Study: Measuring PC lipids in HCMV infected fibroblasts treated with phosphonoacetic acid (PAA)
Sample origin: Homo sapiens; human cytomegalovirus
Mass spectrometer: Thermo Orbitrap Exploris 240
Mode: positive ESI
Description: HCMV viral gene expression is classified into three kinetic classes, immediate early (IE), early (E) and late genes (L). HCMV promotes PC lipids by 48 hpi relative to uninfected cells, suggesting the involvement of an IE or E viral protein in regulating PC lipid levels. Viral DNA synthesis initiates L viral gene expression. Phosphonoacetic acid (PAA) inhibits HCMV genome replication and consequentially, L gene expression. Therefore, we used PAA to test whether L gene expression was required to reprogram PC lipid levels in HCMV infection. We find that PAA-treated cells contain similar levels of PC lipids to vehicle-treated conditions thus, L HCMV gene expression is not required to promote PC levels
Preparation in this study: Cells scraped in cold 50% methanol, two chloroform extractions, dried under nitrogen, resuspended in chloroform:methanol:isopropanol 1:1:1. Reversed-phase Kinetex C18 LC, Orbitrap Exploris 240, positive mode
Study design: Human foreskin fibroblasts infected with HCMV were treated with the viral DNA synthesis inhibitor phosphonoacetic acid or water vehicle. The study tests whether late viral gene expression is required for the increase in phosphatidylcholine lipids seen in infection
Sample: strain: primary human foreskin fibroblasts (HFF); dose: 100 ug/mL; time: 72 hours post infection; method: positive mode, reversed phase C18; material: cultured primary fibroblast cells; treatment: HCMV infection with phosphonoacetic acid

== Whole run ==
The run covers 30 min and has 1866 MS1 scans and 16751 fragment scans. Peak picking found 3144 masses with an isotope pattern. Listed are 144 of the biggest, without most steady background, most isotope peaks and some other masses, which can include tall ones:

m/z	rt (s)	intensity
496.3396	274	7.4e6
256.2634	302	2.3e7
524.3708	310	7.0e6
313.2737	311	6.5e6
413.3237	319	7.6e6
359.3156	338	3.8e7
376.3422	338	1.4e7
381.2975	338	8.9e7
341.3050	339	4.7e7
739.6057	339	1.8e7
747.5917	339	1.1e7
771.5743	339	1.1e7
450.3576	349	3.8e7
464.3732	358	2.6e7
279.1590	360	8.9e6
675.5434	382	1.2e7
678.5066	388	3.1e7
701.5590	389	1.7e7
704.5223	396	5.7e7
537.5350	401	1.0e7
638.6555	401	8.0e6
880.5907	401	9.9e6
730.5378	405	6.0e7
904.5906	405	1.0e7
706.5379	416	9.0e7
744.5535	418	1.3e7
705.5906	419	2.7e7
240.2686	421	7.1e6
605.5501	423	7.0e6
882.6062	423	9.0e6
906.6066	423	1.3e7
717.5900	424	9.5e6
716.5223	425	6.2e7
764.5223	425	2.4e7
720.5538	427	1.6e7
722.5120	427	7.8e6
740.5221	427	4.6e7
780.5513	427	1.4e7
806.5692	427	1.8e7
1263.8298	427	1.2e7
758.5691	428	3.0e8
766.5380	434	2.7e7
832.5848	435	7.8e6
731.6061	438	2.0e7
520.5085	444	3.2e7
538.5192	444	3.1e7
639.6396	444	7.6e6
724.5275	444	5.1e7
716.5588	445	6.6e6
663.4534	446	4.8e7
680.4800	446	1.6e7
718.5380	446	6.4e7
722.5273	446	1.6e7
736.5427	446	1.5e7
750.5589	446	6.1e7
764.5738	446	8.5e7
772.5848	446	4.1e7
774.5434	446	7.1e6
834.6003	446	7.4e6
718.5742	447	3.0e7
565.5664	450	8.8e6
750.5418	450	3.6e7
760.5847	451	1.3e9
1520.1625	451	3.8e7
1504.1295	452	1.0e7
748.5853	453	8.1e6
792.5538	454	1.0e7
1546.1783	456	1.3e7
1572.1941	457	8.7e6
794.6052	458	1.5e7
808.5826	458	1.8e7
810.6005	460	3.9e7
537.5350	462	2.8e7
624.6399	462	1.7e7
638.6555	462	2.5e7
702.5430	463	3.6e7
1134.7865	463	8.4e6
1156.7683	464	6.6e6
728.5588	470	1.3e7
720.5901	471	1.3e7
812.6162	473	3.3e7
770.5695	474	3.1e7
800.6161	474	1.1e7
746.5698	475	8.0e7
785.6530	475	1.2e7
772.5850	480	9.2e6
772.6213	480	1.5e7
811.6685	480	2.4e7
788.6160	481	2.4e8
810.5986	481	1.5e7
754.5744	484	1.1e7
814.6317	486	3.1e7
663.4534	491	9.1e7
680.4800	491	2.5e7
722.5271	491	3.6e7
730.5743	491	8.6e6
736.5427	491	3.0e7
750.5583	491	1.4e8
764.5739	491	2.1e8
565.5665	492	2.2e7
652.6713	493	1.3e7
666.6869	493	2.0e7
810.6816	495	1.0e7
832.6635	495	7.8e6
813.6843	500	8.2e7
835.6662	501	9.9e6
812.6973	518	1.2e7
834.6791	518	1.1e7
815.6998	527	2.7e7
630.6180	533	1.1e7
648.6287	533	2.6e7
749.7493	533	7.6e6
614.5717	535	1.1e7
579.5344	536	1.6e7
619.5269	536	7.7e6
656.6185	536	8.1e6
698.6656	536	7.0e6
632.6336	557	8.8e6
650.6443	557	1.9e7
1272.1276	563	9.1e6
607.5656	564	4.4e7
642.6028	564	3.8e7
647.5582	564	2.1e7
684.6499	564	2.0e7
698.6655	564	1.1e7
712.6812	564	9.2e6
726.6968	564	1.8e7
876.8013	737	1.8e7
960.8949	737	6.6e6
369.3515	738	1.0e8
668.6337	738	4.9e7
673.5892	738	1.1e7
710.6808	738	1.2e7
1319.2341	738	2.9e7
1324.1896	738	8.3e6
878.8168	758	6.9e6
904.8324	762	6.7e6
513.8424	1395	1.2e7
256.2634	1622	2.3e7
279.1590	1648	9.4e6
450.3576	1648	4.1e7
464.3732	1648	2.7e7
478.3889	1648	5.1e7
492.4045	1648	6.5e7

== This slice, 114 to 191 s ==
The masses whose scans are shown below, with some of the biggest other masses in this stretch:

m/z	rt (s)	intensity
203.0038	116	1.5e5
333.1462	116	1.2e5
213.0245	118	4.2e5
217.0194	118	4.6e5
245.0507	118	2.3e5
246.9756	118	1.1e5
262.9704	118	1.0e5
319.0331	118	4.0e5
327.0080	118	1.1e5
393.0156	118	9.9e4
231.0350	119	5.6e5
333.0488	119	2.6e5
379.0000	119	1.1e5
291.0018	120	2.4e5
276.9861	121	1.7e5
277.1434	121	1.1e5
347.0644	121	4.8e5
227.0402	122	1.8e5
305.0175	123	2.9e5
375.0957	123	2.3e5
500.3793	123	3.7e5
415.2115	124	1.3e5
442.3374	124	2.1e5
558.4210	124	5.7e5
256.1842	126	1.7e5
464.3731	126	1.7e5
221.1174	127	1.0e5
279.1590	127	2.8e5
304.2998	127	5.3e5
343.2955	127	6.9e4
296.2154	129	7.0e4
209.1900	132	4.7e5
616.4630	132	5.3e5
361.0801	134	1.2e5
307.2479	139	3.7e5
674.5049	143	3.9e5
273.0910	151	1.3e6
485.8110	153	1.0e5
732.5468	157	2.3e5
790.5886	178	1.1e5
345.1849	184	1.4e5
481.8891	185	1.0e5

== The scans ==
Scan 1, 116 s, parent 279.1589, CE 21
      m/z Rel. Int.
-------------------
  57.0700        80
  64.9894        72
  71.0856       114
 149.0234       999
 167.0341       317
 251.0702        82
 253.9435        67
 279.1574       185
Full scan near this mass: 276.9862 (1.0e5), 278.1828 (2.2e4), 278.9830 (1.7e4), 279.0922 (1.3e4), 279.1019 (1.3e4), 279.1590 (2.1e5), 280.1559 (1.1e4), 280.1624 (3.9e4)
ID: Composition C16H23O4+; not identified further. Estimated probability 1.00.
Assigned peaks: 279.1574 = C16H23O4+ precursor; 167.0341 = C8H7O4+ loss of C8H16; 149.0234 = C8H5O3+ loss of C8H18O; 71.0856 = C5H11+; 57.0700 = C4H9+

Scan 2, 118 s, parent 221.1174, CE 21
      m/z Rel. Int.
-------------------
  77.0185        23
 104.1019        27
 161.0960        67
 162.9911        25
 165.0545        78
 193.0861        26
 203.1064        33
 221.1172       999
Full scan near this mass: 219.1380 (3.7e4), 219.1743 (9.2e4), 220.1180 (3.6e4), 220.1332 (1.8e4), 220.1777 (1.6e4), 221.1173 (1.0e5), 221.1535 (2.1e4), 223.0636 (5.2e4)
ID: Composition C13H17O3+; not identified further. Estimated probability 0.96.
Assigned peaks: 221.1172 = C13H17O3+ precursor; 203.1064 = C13H15O2+ loss of H2O; 193.0861 = C11H13O3+ loss of C2H4; 165.0545 = C9H9O3+ loss of C4H8; 161.0960 = C11H13O+ loss of C2H4O2

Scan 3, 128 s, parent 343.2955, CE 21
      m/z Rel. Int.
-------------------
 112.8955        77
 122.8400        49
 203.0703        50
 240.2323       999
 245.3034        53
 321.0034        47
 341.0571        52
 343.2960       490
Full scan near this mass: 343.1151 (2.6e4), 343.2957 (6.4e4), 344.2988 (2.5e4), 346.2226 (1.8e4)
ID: Composition C19H39N2O3+; not identified further. Estimated probability 0.97. Class: Carboxylic acids and derivatives.
Assigned peaks: 343.2960 = C19H39N2O3+ precursor; 240.2323 = C15H30NO+ loss of C4H9NO2

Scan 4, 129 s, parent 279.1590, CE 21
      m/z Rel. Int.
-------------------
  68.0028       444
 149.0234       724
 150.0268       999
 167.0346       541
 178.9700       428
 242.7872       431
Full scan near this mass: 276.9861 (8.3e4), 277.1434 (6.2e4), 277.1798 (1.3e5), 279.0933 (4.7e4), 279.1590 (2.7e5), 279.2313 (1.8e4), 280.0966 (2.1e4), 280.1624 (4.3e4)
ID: Ion C16H23O4+, likely [M+H]+ of C16H22O4; structure open. Some main peaks are unassigned, so the spectrum may be mixed.

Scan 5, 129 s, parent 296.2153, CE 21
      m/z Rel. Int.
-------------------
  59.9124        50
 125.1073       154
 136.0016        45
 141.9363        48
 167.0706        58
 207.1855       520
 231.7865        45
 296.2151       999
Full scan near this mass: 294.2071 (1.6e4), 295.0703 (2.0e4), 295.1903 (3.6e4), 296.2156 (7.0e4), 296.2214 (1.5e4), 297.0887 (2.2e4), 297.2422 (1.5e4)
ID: Formula candidates: C16H30N3S+, score 0.29.

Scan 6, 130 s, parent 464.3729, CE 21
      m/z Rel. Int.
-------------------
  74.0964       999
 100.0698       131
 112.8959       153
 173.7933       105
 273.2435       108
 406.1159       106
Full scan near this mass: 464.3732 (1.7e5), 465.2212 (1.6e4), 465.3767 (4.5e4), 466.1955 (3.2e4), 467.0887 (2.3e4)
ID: Best ion formula, uncertain: C28H50NO4+. A better scan would help confirm this. Estimated probability 0.82.
Assigned peaks: 74.0964 = C4H12N+

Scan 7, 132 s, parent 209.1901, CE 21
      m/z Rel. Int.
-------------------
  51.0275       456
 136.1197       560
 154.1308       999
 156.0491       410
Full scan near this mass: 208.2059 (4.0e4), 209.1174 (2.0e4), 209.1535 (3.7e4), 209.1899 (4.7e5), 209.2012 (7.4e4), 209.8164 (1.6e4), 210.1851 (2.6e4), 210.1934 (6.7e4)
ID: Best ion formula, uncertain: C14H25O+. A better scan would help confirm this. Some main peaks are unassigned, so the spectrum may be mixed.

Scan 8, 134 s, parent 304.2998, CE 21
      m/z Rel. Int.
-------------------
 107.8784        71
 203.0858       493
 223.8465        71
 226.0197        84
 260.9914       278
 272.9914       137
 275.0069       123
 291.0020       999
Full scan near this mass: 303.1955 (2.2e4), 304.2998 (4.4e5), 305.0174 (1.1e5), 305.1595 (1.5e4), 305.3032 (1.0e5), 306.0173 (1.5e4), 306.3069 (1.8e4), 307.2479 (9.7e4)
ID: Composition C21H38N+; not identified further. A better scan would help confirm this. Some main peaks are unassigned, so the spectrum may be mixed.

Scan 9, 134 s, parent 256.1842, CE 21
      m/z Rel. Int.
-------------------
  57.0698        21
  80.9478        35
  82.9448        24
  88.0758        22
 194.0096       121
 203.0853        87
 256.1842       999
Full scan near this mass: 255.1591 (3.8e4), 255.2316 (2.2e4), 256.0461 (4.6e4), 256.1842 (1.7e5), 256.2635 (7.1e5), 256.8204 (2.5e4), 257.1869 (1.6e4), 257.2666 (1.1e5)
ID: No annotation. The spectrum may be mixed.

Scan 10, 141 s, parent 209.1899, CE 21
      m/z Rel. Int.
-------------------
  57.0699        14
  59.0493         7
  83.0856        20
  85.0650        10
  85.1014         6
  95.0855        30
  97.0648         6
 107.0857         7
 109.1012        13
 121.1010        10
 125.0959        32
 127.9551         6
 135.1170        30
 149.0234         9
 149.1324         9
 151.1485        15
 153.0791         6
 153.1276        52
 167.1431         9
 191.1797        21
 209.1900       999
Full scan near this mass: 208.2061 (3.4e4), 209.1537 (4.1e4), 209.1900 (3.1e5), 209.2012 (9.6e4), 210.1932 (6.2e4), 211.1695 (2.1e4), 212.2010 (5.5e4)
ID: Composition C14H25O+; not identified further. Estimated probability 1.00.
Assigned peaks: 209.1900 = C14H25O+ precursor; 191.1797 = C14H23+ loss of H2O; 167.1431 = C11H19O+ loss of C3H6; 153.1276 = C10H17O+ loss of C4H8; 151.1485 = C11H19+ loss of C3H6O; 149.1324 = C11H17+ loss of C3H8O; 135.1170 = C10H15+ loss of C4H10O; 125.0959 = C8H13O+ loss of C6H12; 121.1010 = C9H13+ loss of C5H12O; 109.1012 = C8H13+ loss of C6H12O; 107.0857 = C8H11+ loss of C6H14O; 97.0648 = C6H9O+ loss of C8H16; 95.0855 = C7H11+ loss of C7H14O; 85.1014 = C6H13+ loss of C8H12O; 85.0650 = C5H9O+ loss of C9H16; 83.0856 = C6H11+ loss of C8H14O; 59.0493 = C3H7O+ loss of C11H18; 57.0699 = C4H9+ loss of C10H16O

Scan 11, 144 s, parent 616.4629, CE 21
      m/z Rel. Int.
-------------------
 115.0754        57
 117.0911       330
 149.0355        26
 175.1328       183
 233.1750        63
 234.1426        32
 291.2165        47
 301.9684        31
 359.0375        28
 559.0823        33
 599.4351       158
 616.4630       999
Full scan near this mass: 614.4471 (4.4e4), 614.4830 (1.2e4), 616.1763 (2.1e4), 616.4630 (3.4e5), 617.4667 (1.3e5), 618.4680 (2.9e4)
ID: [M+NH4]+ of C30H62O11: PPG (10), CC(O)COC(C)COC(C)COC(C)COC(C)COC(C)COC(C)COC(C)COC(C)COC(C)CO, or an isomer much like it. Estimated probability 0.91.
Assigned peaks: 616.4630 = C30H66NO11+ precursor; 599.4351 = C30H63O11+ loss of NH3; 291.2165 = C15H31O5+; 233.1750 = C12H25O4+; 175.1328 = C9H19O3+; 117.0911 = C6H13O2+; 115.0754 = C6H11O2+
Ranked candidates for C30H62O11 [M+NH4]+: PPG (10), CC(O)COC(C)COC(C)COC(C)COC(C)COC(C)COC(C)COC(C)COC(C)COC(C)CO, p=46%; CC(O)COC(C)COC(C)COC(C)COC(C)COCC(C)OCC(C)OCC(C)OCC(C)OCC(C)O, p=10%; not listed, p=44%

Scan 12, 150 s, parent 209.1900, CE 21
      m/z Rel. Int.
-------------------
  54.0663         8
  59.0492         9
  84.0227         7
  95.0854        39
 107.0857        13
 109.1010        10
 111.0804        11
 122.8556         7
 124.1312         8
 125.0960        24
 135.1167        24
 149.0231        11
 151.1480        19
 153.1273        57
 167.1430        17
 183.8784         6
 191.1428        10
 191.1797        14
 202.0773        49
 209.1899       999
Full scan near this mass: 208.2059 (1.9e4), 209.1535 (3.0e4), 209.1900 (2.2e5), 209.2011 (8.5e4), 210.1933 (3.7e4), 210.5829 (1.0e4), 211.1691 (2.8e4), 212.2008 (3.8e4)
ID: Composition C14H25O+; not identified further. Estimated probability 0.99.
Assigned peaks: 209.1899 = C14H25O+ precursor; 191.1797 = C14H23+ loss of H2O; 167.1430 = C11H19O+ loss of C3H6; 153.1273 = C10H17O+ loss of C4H8; 151.1480 = C11H19+ loss of C3H6O; 135.1167 = C10H15+ loss of C4H10O; 125.0960 = C8H13O+ loss of C6H12; 111.0804 = C7H11O+ loss of C7H14; 109.1010 = C8H13+ loss of C6H12O; 107.0857 = C8H11+ loss of C6H14O; 95.0854 = C7H11+ loss of C7H14O; 59.0492 = C3H7O+ loss of C11H18

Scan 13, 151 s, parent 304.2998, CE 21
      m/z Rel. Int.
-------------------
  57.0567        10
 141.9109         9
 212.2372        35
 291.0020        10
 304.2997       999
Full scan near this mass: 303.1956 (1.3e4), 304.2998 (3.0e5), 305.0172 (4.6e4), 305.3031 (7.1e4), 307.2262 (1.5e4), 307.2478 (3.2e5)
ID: Composition C21H38N+; not identified further. Estimated probability 1.00.
Assigned peaks: 304.2997 = C21H38N+ precursor; 212.2372 = C14H30N+ loss of C7H8

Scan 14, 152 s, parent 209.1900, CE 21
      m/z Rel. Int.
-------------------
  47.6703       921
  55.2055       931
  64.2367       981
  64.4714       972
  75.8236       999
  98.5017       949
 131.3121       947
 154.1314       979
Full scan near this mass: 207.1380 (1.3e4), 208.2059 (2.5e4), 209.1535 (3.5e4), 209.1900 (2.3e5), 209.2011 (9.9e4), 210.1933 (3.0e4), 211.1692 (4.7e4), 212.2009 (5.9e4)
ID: Composition C14H25O+; not identified further. A better scan would help confirm this. Some main peaks are unassigned, so the spectrum may be mixed.

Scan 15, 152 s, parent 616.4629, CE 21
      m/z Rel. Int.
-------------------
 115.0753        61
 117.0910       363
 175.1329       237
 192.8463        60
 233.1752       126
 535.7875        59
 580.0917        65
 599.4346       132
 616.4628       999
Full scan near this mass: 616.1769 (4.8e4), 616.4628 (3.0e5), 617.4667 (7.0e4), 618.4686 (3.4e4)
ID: [M+NH4]+ of C30H62O11: PPG (10), CC(O)COC(C)COC(C)COC(C)COC(C)COC(C)COC(C)COC(C)COC(C)COC(C)CO, or an isomer much like it. Estimated probability 0.91.
Assigned peaks: 616.4628 = C30H66NO11+ precursor; 599.4346 = C30H63O11+ loss of NH3; 233.1752 = C12H25O4+; 175.1329 = C9H19O3+; 117.0910 = C6H13O2+; 115.0753 = C6H11O2+
Ranked candidates for C30H62O11 [M+NH4]+: PPG (10), CC(O)COC(C)COC(C)COC(C)COC(C)COC(C)COC(C)COC(C)COC(C)COC(C)CO, p=46%; CC(O)COC(C)COC(C)COC(C)COC(C)COCC(C)OCC(C)OCC(C)OCC(C)OCC(C)O, p=10%; not listed, p=44%

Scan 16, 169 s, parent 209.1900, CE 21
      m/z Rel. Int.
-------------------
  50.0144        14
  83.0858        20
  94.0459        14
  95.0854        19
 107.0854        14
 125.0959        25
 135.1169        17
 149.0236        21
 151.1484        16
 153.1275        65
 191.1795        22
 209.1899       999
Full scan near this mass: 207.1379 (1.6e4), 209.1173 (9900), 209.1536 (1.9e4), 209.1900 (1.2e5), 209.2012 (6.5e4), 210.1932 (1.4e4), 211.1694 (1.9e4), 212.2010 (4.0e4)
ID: Composition C14H25O+; not identified further. Estimated probability 1.00.
Assigned peaks: 209.1899 = C14H25O+ precursor; 191.1795 = C14H23+ loss of H2O; 153.1275 = C10H17O+ loss of C4H8; 151.1484 = C11H19+ loss of C3H6O; 135.1169 = C10H15+ loss of C4H10O; 125.0959 = C8H13O+ loss of C6H12; 107.0854 = C8H11+ loss of C6H14O; 95.0854 = C7H11+ loss of C7H14O; 83.0858 = C6H11+ loss of C8H14O; 50.0144 = C4H2+•

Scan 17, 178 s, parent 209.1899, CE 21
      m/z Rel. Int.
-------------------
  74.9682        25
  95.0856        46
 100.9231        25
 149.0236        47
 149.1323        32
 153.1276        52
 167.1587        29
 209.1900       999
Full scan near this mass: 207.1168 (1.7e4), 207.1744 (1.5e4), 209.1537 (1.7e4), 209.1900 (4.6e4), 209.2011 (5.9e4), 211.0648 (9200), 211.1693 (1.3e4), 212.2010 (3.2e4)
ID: Composition C14H25O+; not identified further. Estimated probability 0.90.
Assigned peaks: 209.1900 = C14H25O+ precursor; 153.1276 = C10H17O+ loss of C4H8; 149.1323 = C11H17+ loss of C3H8O; 95.0856 = C7H11+ loss of C7H14O
Ranked candidates for C14H24O [M+H]+: 2-[2-(4-methylcyclohex-3-en-1-yl)propyl]oxolane, CC1=CCC(C(C)CC2CCCO2)CC1, p=12%; 2,3,3,5,5-pentamethyl-2-prop-2-enylcyclohexan-1-one, C=CCC1(C)C(=O)CC(C)(C)CC1(C)C, p=5%; 2,6-ditert-butylcyclohex-2-en-1-one, CC(C)(C)C1=CCCC(C(C)(C)C)C1=O, p=4%; not listed, p=79%

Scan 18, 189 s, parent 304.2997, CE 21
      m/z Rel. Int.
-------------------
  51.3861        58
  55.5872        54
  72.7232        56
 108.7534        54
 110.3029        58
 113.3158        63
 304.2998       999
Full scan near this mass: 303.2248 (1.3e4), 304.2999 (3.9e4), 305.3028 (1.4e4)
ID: Best ion formula, uncertain: C21H38N+. A better scan would help confirm this.

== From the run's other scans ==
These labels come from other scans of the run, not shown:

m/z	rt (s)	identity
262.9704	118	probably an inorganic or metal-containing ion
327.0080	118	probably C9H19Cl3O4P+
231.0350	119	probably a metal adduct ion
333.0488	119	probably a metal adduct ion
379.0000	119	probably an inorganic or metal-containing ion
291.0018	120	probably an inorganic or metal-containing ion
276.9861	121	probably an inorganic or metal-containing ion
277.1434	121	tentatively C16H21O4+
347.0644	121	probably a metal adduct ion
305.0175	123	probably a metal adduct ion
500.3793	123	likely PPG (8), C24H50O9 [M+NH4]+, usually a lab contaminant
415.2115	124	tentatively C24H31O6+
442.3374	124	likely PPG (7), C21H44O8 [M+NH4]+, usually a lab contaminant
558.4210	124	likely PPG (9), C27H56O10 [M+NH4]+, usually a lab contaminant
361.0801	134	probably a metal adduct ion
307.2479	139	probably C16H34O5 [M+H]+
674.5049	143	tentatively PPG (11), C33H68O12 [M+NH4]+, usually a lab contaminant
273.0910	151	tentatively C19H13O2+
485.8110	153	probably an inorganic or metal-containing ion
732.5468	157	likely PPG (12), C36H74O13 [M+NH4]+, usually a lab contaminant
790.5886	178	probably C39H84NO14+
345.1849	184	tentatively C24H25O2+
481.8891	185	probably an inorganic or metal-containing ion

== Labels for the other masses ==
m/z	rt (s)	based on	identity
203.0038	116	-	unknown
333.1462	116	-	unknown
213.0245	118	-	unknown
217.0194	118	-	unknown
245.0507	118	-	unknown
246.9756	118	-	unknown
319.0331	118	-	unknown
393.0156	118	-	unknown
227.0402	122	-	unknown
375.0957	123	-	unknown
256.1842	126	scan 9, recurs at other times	unknown (perhaps background, or a peak's tail)
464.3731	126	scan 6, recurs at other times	tentatively C28H50NO4+ (perhaps background, or a peak's tail)
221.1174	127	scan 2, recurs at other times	C13H17O3+ (perhaps background, or a peak's tail)
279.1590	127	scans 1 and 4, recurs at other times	probably C16H22O4 [M+H]+ (the spectrum may be mixed) (perhaps background, or a peak's tail)
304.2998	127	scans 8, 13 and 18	probably C21H38N+ (the spectrum may be mixed)
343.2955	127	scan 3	C19H39N2O3+
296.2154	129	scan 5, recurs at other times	unknown (perhaps background, or a peak's tail)
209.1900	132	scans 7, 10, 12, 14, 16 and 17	tentatively C14H25O+ (the spectrum may be mixed)
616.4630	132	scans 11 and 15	PPG (10) or an isomer, C30H62O11 [M+NH4]+, usually a lab contaminant